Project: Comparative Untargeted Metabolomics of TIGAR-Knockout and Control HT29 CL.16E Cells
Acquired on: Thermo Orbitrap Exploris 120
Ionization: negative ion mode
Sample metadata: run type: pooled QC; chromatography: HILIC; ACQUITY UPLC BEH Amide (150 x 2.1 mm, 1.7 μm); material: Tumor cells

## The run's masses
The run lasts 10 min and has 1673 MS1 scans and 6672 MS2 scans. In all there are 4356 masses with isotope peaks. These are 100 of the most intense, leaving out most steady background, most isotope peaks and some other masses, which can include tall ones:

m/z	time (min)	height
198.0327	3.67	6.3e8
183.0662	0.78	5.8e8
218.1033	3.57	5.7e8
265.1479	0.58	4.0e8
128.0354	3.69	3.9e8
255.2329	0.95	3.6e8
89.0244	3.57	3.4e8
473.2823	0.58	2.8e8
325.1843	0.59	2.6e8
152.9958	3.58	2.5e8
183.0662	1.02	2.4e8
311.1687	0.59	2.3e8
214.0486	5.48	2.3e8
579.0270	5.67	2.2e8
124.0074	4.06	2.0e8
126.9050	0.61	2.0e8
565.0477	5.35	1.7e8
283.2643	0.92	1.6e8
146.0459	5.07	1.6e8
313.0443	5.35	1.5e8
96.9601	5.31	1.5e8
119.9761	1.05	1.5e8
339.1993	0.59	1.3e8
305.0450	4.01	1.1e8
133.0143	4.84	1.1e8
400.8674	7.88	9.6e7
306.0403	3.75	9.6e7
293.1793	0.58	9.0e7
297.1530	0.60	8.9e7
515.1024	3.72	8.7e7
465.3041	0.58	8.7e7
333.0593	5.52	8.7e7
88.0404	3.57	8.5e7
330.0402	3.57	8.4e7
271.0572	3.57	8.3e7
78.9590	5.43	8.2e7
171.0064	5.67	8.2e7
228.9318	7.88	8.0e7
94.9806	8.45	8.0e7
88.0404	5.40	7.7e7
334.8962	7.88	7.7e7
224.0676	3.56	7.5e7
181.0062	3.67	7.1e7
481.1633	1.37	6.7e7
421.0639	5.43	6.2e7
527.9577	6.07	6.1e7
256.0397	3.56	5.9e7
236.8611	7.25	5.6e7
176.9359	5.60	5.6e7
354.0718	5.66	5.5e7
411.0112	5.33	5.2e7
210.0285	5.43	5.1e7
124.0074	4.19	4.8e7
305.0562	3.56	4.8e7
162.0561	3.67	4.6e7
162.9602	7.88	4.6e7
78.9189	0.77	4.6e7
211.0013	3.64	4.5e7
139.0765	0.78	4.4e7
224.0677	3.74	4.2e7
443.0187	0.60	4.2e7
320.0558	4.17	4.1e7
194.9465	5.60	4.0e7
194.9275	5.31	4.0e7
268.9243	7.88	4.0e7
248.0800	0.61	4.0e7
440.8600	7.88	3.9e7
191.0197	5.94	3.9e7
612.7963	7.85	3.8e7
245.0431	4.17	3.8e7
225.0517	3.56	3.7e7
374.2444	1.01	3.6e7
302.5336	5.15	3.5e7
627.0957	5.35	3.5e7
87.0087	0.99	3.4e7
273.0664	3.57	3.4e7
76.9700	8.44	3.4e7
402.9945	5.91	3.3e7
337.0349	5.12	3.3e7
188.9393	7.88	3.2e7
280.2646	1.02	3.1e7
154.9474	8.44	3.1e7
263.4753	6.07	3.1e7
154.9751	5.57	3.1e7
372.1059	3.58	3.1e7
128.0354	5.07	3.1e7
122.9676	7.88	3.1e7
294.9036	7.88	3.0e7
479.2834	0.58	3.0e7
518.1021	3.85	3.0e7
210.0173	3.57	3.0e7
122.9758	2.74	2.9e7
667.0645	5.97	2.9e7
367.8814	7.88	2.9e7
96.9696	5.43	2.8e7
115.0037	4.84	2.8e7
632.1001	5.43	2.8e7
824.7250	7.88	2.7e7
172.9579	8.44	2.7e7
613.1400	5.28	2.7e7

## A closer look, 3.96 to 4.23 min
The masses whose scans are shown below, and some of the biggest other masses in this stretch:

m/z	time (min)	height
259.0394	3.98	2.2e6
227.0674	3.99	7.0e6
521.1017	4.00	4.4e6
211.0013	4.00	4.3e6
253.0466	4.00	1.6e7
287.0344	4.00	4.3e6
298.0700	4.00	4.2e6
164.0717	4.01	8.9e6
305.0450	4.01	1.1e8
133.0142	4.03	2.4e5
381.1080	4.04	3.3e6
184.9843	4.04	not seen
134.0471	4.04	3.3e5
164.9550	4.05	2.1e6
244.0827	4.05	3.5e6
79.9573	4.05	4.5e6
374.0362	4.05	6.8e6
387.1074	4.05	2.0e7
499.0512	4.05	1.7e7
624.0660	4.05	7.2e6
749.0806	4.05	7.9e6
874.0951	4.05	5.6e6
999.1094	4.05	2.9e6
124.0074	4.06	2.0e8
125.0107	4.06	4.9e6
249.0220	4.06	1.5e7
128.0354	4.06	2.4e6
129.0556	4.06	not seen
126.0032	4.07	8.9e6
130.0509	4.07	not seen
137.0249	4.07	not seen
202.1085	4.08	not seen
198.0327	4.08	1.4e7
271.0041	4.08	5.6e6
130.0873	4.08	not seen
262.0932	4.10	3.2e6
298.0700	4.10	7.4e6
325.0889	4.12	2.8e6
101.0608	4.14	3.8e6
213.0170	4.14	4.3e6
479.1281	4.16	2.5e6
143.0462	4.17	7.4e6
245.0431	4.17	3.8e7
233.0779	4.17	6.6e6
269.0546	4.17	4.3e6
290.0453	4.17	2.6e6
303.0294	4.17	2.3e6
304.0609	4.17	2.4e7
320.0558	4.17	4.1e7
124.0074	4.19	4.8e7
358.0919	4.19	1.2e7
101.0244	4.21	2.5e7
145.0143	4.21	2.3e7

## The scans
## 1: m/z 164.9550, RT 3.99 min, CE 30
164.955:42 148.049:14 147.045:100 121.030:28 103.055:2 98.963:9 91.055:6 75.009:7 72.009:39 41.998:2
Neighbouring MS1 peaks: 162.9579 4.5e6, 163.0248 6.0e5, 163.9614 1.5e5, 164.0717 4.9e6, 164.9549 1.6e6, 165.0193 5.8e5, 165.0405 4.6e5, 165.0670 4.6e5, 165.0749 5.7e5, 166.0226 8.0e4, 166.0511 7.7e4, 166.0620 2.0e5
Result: Not annotated. The spectrum may be mixed.

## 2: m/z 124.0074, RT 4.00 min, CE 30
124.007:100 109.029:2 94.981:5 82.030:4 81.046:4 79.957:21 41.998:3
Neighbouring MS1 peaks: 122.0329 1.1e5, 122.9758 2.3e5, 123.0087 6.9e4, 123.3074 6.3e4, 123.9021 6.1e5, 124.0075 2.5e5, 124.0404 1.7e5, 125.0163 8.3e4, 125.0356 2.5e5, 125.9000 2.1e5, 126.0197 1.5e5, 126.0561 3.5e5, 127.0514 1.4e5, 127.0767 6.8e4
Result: Likely Taurine, NCCS(=O)(=O)O (C2H7NO3S, [M-H]-). (p = 0.86) The spectrum may be mixed.
Assigned peaks:
  124.007 C2H6NO3S- precursor
  94.981 CH3O3S- loss of CH3N
  41.998 CNO-
Chance of each structure for C2H7NO3S [M-H]-:
  Taurine, NCCS(=O)(=O)O 0.86
  something else 0.14

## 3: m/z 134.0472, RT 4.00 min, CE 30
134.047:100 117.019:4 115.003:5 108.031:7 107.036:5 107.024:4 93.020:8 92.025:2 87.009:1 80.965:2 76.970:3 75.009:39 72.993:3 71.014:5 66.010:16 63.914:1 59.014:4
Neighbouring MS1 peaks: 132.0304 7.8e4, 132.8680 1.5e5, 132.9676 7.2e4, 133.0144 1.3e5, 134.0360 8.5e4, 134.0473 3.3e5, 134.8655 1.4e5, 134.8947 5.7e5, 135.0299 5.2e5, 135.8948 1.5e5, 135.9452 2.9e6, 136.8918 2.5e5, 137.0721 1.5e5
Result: Ion formula C5H4N5-; adduct and structure open.

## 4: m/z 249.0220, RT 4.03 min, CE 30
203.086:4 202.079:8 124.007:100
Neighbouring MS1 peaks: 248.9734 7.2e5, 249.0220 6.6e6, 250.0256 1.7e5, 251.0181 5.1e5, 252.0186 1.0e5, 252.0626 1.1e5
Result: Comes out with scan 2, and the two masses fit one molecule, C2H7NO3S, as [M-H]- there and [2M-H]- here. The ion is then C4H13N2O6S2-.
Assigned peaks:
  124.007 C2H6NO3S-

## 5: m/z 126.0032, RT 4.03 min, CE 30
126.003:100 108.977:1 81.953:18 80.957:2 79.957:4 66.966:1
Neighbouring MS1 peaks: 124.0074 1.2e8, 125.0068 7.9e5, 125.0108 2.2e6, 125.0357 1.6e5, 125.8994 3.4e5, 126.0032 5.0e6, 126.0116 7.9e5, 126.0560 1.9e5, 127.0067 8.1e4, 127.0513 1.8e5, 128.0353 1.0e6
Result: Reads as inorganic or metal-containing ion. (p = 0.80)

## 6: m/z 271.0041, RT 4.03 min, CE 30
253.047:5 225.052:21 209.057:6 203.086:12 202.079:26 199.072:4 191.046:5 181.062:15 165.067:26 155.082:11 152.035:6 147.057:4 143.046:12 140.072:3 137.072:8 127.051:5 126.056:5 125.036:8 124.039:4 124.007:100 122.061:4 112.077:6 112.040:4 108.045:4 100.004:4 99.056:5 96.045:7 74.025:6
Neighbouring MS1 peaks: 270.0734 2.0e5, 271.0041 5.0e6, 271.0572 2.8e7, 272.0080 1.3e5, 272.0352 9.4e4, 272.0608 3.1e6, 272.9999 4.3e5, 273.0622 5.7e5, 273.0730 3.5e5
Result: Elutes with scan 2, and the two masses fit one molecule, C2H7NO3S, as [M-H]- there and [2M+Na-2H]- here. That would make the ion C4H12N2NaO6S2-.

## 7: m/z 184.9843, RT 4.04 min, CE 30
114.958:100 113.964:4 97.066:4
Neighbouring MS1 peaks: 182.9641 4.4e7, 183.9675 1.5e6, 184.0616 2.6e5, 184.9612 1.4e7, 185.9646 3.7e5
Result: Reads as inorganic or metal-containing ion. (p = 0.80)

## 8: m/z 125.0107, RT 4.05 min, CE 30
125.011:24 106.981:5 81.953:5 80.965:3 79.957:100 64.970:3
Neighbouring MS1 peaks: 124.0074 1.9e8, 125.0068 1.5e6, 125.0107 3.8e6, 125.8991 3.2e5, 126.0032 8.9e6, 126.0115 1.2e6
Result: [M-H]- of C2H7NO3S: Taurine, NCCS(=O)(=O)O. (p = 0.90) Class: Organic sulfonic acids and derivatives. The selected precursor is its M+1 isotope peak.

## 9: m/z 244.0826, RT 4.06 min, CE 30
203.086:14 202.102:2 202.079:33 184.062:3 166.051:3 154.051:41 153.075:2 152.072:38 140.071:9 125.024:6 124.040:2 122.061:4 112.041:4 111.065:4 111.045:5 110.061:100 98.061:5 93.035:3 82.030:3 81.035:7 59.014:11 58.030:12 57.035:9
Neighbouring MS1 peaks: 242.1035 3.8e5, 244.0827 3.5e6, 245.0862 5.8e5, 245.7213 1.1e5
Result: Ion formula C10H14NO6-; adduct and structure open. (p = 0.99).
Assigned peaks:
  154.051 C7H8NO3- loss of C3H6O3
  152.072 C8H10NO2- loss of C2H4O4
  140.071 C7H10NO2-
  125.024 C6H5O3-
  122.061 C7H8NO-
  111.045 C6H7O2-
  110.061 C6H8NO-
  98.061 C5H8NO-
  81.035 C5H5O-
  59.014 C2H3O2-
  58.030 C2H4NO-
  57.035 C3H5O-

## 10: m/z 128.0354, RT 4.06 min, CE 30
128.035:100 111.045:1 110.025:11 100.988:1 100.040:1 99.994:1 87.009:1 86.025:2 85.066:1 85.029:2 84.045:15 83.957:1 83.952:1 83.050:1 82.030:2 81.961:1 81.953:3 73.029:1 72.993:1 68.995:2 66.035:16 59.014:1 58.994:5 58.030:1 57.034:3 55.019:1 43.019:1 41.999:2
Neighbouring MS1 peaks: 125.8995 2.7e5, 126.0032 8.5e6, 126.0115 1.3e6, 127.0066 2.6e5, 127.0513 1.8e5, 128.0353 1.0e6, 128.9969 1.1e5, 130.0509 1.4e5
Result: Ion formula C5H6NO3-; adduct and structure open. (p = 1.00).
Assigned peaks:
  128.035 C5H6NO3- precursor
  110.025 C5H4NO2- loss of H2O
  87.009 C3H3O3- loss of C2H3N
  86.025 C3H4NO2- loss of C2H2O
  85.029 C4H5O2- loss of HNCO
  84.045 C4H6NO- loss of CO2
  82.030 C4H4NO- loss of CH2O2
  73.029 C3H5O2- loss of C2HNO
  72.993 C2HO3- loss of C3H5N
  66.035 C4H4N- loss of CH2O3
  58.030 C2H4NO- loss of C3H2O2
  57.034 C3H5O- loss of C2HNO2
  55.019 C3H3O- loss of C2H3NO2
  41.999 CNO- loss of C4H6O2

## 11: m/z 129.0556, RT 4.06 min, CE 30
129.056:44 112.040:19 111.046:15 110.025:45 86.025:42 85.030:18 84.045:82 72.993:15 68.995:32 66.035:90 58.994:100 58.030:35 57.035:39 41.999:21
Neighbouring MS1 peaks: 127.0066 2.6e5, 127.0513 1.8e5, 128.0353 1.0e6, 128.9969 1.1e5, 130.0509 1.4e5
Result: Ion formula C6H9O3-; adduct and structure open.

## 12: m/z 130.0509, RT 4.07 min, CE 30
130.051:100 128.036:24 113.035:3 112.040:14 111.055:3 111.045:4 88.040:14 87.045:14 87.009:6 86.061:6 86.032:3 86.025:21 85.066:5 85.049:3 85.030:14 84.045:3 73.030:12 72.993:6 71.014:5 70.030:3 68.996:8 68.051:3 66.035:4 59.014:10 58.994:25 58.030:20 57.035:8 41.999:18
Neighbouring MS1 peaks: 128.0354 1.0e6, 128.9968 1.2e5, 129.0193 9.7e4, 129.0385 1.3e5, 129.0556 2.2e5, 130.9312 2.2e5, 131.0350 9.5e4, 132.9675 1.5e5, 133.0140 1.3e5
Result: Ion formula C5H8NO3-; adduct and structure open. (p = 1.00).
Assigned peaks:
  130.051 C5H8NO3- precursor
  112.040 C5H6NO2- loss of H2O
  88.040 C3H6NO2- loss of C2H2O
  87.045 C4H7O2- loss of HNCO
  87.009 C3H3O3- loss of C2H5N
  86.061 C4H8NO- loss of CO2
  86.025 C3H4NO2- loss of C2H4O
  85.030 C4H5O2- loss of CH3NO
  84.045 C4H6NO- loss of CH2O2
  73.030 C3H5O2- loss of C2H3NO
  72.993 C2HO3- loss of C3H7N
  71.014 C3H3O2- loss of C2H5NO
  70.030 C3H4NO- loss of C2H4O2
  68.051 C4H6N- loss of CH2O3
  66.035 C4H4N- loss of CH2O2 + H2O
  59.014 C2H3O2- loss of C3H5NO
  58.030 C2H4NO- loss of C3H4O2
  57.035 C3H5O- loss of C2H3NO2
  41.999 CNO- loss of C4H8O2

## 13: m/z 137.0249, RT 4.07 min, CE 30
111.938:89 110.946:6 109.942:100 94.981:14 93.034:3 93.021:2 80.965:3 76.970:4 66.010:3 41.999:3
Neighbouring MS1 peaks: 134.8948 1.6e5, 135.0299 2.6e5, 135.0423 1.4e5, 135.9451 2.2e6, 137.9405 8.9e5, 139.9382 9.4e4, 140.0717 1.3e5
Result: Ion C7H5O3-, likely [M-H]- of C7H6O3; structure open. Some main peaks are unassigned, so the spectrum may be mixed.

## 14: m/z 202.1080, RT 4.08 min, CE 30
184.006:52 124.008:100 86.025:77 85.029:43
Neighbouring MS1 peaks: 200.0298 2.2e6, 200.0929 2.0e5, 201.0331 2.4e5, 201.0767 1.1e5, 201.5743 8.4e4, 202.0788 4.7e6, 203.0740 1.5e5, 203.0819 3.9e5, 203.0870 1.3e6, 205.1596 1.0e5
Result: Ion formula probably C9H16NO4-.

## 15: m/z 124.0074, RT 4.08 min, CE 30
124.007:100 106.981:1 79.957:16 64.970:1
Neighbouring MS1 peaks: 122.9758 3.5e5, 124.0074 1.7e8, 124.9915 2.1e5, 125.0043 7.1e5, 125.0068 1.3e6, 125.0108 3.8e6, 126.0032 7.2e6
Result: [M-H]- of C2H7NO3S: Taurine, NCCS(=O)(=O)O. (p = 0.97). Class: Organic sulfonic acids and derivatives.
Assigned peaks:
  124.007 C2H6NO3S- precursor
  106.981 C2H3O3S- loss of NH3
Chance of each structure for C2H7NO3S [M-H]-:
  Taurine, NCCS(=O)(=O)O 0.97
  something else 0.03

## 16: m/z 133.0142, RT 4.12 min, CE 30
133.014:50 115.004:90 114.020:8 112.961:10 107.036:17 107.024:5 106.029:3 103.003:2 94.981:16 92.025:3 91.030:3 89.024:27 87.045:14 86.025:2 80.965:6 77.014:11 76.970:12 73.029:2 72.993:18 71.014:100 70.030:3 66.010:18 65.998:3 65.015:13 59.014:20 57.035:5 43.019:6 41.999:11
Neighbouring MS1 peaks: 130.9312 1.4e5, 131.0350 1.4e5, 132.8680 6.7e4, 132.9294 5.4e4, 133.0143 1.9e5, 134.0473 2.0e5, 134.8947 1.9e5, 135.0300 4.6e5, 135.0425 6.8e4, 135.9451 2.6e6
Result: Ion formula C4H5O5-; adduct and structure open. (p = 1.00). Class: Hydroxy acids and derivatives.
Assigned peaks:
  133.014 C4H5O5- precursor
  115.004 C4H3O4- loss of H2O
  89.024 C3H5O3- loss of CO2
  72.993 C2HO3- loss of C2H4O2
  71.014 C3H3O2- loss of CH2O3
  59.014 C2H3O2- loss of C2H2O3
  43.019 C2H3O- loss of C2H2O4

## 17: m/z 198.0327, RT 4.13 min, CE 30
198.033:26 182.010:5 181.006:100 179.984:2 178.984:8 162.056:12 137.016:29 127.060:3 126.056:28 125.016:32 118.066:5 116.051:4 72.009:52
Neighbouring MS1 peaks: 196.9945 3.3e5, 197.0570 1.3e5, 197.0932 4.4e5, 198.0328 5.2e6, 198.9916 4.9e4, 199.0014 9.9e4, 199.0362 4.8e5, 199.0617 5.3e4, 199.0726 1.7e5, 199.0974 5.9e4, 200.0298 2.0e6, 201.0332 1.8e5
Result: Ion C9H9ClNO2-, likely [M-H]- of C9H10ClNO2; structure open. (p = 0.99). Class: Carboxylic acids and derivatives.
Assigned peaks:
  198.033 C9H9ClNO2- precursor
  181.006 C9H6ClO2- loss of NH3
  162.056 C9H8NO2- loss of HCl
  137.016 C8H6Cl- loss of CH3NO2
  126.056 C6H8NO2- loss of C3HCl
  125.016 C7H6Cl- loss of C2H3NO2
  118.066 C8H8N- loss of CHClO2
  72.009 C2H2NO2-
Chance of each structure for C9H10ClNO2 [M-H]-:
  2-Chloro-phenylalanine, NC(Cc1ccccc1Cl)C(=O)O 0.59
  3-chloro-phenylalanine, NC(Cc1cccc(Cl)c1)C(=O)O 0.04
  something else 0.37

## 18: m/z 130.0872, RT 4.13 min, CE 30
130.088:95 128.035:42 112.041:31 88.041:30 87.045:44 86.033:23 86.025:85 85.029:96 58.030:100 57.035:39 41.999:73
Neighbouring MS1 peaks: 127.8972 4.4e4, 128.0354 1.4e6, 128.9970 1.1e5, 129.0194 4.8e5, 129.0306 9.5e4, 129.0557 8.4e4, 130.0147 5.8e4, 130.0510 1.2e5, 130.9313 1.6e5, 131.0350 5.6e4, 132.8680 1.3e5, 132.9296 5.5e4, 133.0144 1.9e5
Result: Ion formula C6H12NO2-; adduct and structure open. (p = 0.99).
Assigned peaks:
  130.088 C6H12NO2- precursor
  88.041 C3H6NO2- loss of C3H6
  87.045 C4H7O2- loss of C2H5N
  86.025 C3H4NO2- loss of C3H8
  85.029 C4H5O2- loss of C2H7N
  58.030 C2H4NO- loss of C4H8O
  57.035 C3H5O- loss of C3H7NO
  41.999 CNO- loss of C5H12O

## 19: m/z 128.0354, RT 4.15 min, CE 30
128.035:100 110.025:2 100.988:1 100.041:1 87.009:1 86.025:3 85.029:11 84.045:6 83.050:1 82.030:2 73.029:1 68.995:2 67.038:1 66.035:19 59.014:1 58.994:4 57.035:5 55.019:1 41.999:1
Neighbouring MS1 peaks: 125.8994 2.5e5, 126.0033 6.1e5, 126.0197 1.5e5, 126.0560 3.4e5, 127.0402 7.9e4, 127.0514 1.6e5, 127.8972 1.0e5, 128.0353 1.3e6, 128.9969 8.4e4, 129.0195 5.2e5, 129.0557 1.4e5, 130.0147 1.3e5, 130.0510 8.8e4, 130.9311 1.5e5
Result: Ion formula C5H6NO3-; adduct and structure open. (p = 1.00).
Assigned peaks:
  128.035 C5H6NO3- precursor
  110.025 C5H4NO2- loss of H2O
  100.041 C4H6NO2- loss of CO
  86.025 C3H4NO2- loss of C2H2O
  85.029 C4H5O2- loss of HNCO
  84.045 C4H6NO- loss of CO2
  82.030 C4H4NO- loss of CH2O2
  73.029 C3H5O2- loss of C2HNO
  66.035 C4H4N- loss of CH2O3
  57.035 C3H5O- loss of C2HNO2
  41.999 CNO- loss of C4H6O2

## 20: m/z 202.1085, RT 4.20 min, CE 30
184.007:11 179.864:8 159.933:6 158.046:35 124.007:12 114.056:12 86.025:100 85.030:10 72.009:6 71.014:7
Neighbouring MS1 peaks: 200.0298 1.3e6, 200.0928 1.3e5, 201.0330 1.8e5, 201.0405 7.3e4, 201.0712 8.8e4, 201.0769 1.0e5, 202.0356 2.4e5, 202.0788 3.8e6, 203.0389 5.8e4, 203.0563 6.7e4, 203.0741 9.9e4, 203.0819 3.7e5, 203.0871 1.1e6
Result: Ion formula probably C9H16NO4-. (p = 0.80).
Assigned peaks:
  158.046 C6H8NO4- loss of C3H8
  114.056 C5H8NO2- loss of C4H8O2
  86.025 C3H4NO2-
  85.030 C4H5O2-
  72.009 C2H2NO2-
  71.014 C3H3O2-

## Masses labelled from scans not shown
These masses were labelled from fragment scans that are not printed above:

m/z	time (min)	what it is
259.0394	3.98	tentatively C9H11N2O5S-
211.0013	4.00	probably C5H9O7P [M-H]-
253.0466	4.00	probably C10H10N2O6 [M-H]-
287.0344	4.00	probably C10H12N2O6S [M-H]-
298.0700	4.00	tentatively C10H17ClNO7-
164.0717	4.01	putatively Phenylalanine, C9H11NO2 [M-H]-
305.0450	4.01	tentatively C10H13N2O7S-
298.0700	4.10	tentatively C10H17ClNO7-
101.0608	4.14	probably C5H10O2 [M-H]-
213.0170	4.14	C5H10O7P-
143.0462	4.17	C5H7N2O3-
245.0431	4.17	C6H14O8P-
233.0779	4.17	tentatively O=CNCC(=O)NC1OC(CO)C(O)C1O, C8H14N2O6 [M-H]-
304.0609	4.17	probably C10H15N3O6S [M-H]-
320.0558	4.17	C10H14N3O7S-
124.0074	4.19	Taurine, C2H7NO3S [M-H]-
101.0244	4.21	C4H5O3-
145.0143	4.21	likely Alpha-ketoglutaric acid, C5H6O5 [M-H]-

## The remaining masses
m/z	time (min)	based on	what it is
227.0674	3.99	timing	probably [M+NO3]- of the molecule that gives 164.0717 (putatively Phenylalanine)
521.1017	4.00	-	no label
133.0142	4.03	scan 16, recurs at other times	C4H5O5- (perhaps background, or a peak's tail)
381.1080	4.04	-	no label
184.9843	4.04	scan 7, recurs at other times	probably an inorganic or metal-containing ion (not in the survey scan, so doubtful) (perhaps background, or a peak's tail)
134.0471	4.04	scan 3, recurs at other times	probably C5H4N5- (perhaps background, or a peak's tail)
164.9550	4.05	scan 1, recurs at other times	no label (perhaps background, or a peak's tail)
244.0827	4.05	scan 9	C10H14NO6-
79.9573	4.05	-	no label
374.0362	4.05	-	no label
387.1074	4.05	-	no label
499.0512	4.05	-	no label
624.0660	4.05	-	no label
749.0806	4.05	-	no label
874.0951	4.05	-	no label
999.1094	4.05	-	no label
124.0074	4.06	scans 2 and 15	likely Taurine, C2H7NO3S [M-H]- (the spectrum may be mixed)
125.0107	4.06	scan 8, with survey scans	probably an isotope peak of 124.0074
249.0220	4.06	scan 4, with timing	probably [2M-H]- of the molecule that gives 124.0074 (likely Taurine)
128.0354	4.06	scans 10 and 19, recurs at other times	C5H6NO3- (perhaps background, or a peak's tail)
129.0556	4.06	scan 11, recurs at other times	probably C6H9O3- (not in the survey scan, so doubtful) (perhaps background, or a peak's tail)
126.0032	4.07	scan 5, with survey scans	probably an isotope peak of 124.0074
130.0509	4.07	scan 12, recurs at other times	C5H8NO3- (not in the survey scan, so doubtful) (perhaps background, or a peak's tail)
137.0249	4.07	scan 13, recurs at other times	probably C7H6O3 [M-H]- (the spectrum may be mixed) (not in the survey scan, so doubtful) (perhaps background, or a peak's tail)
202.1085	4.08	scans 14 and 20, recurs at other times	tentatively C9H16NO4- (not in the survey scan, so doubtful) (perhaps background, or a peak's tail)
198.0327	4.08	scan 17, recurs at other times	probably C9H10ClNO2 [M-H]- (perhaps background, or a peak's tail)
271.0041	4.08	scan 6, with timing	probably [2M+Na-2H]- of the molecule that gives 124.0074 (likely Taurine)
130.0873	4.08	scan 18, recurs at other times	C6H12NO2- (not in the survey scan, so doubtful) (perhaps background, or a peak's tail)
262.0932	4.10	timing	probably [M-H]- of the molecule that gives 298.0700 (tentatively C10H17NO7)
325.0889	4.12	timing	probably [M+NO3]- of the molecule that gives 298.0700 (tentatively C10H17NO7)
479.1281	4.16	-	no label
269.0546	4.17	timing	probably [M+Cl]- of the molecule that gives 233.0779 (tentatively O=CNCC(=O)NC1OC(CO)C(O)C1O)
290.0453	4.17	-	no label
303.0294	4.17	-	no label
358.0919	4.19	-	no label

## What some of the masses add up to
- At 4.01 min, 2 masses probably come from one molecule, putatively Phenylalanine (C9H11NO2): 164.0717 [M-H]- and 227.0674 [M+NO3]-.
- At 4.06 min, 3 masses probably come from one molecule, likely Taurine (C2H7NO3S): 124.0074 [M-H]-, 249.0220 [2M-H]- and 271.0041 [2M+Na-2H]-.
- At 4.10 min, 3 masses probably come from one molecule, C10H17NO7: 298.0700 [M+Cl]-, 262.0932 [M-H]- and 325.0889 [M+NO3]-.
- At 4.17 min, 2 masses probably come from one molecule, tentatively O=CNCC(=O)NC1OC(CO)C(O)C1O (C8H14N2O6): 233.0779 [M-H]- and 269.0546 [M+Cl]-.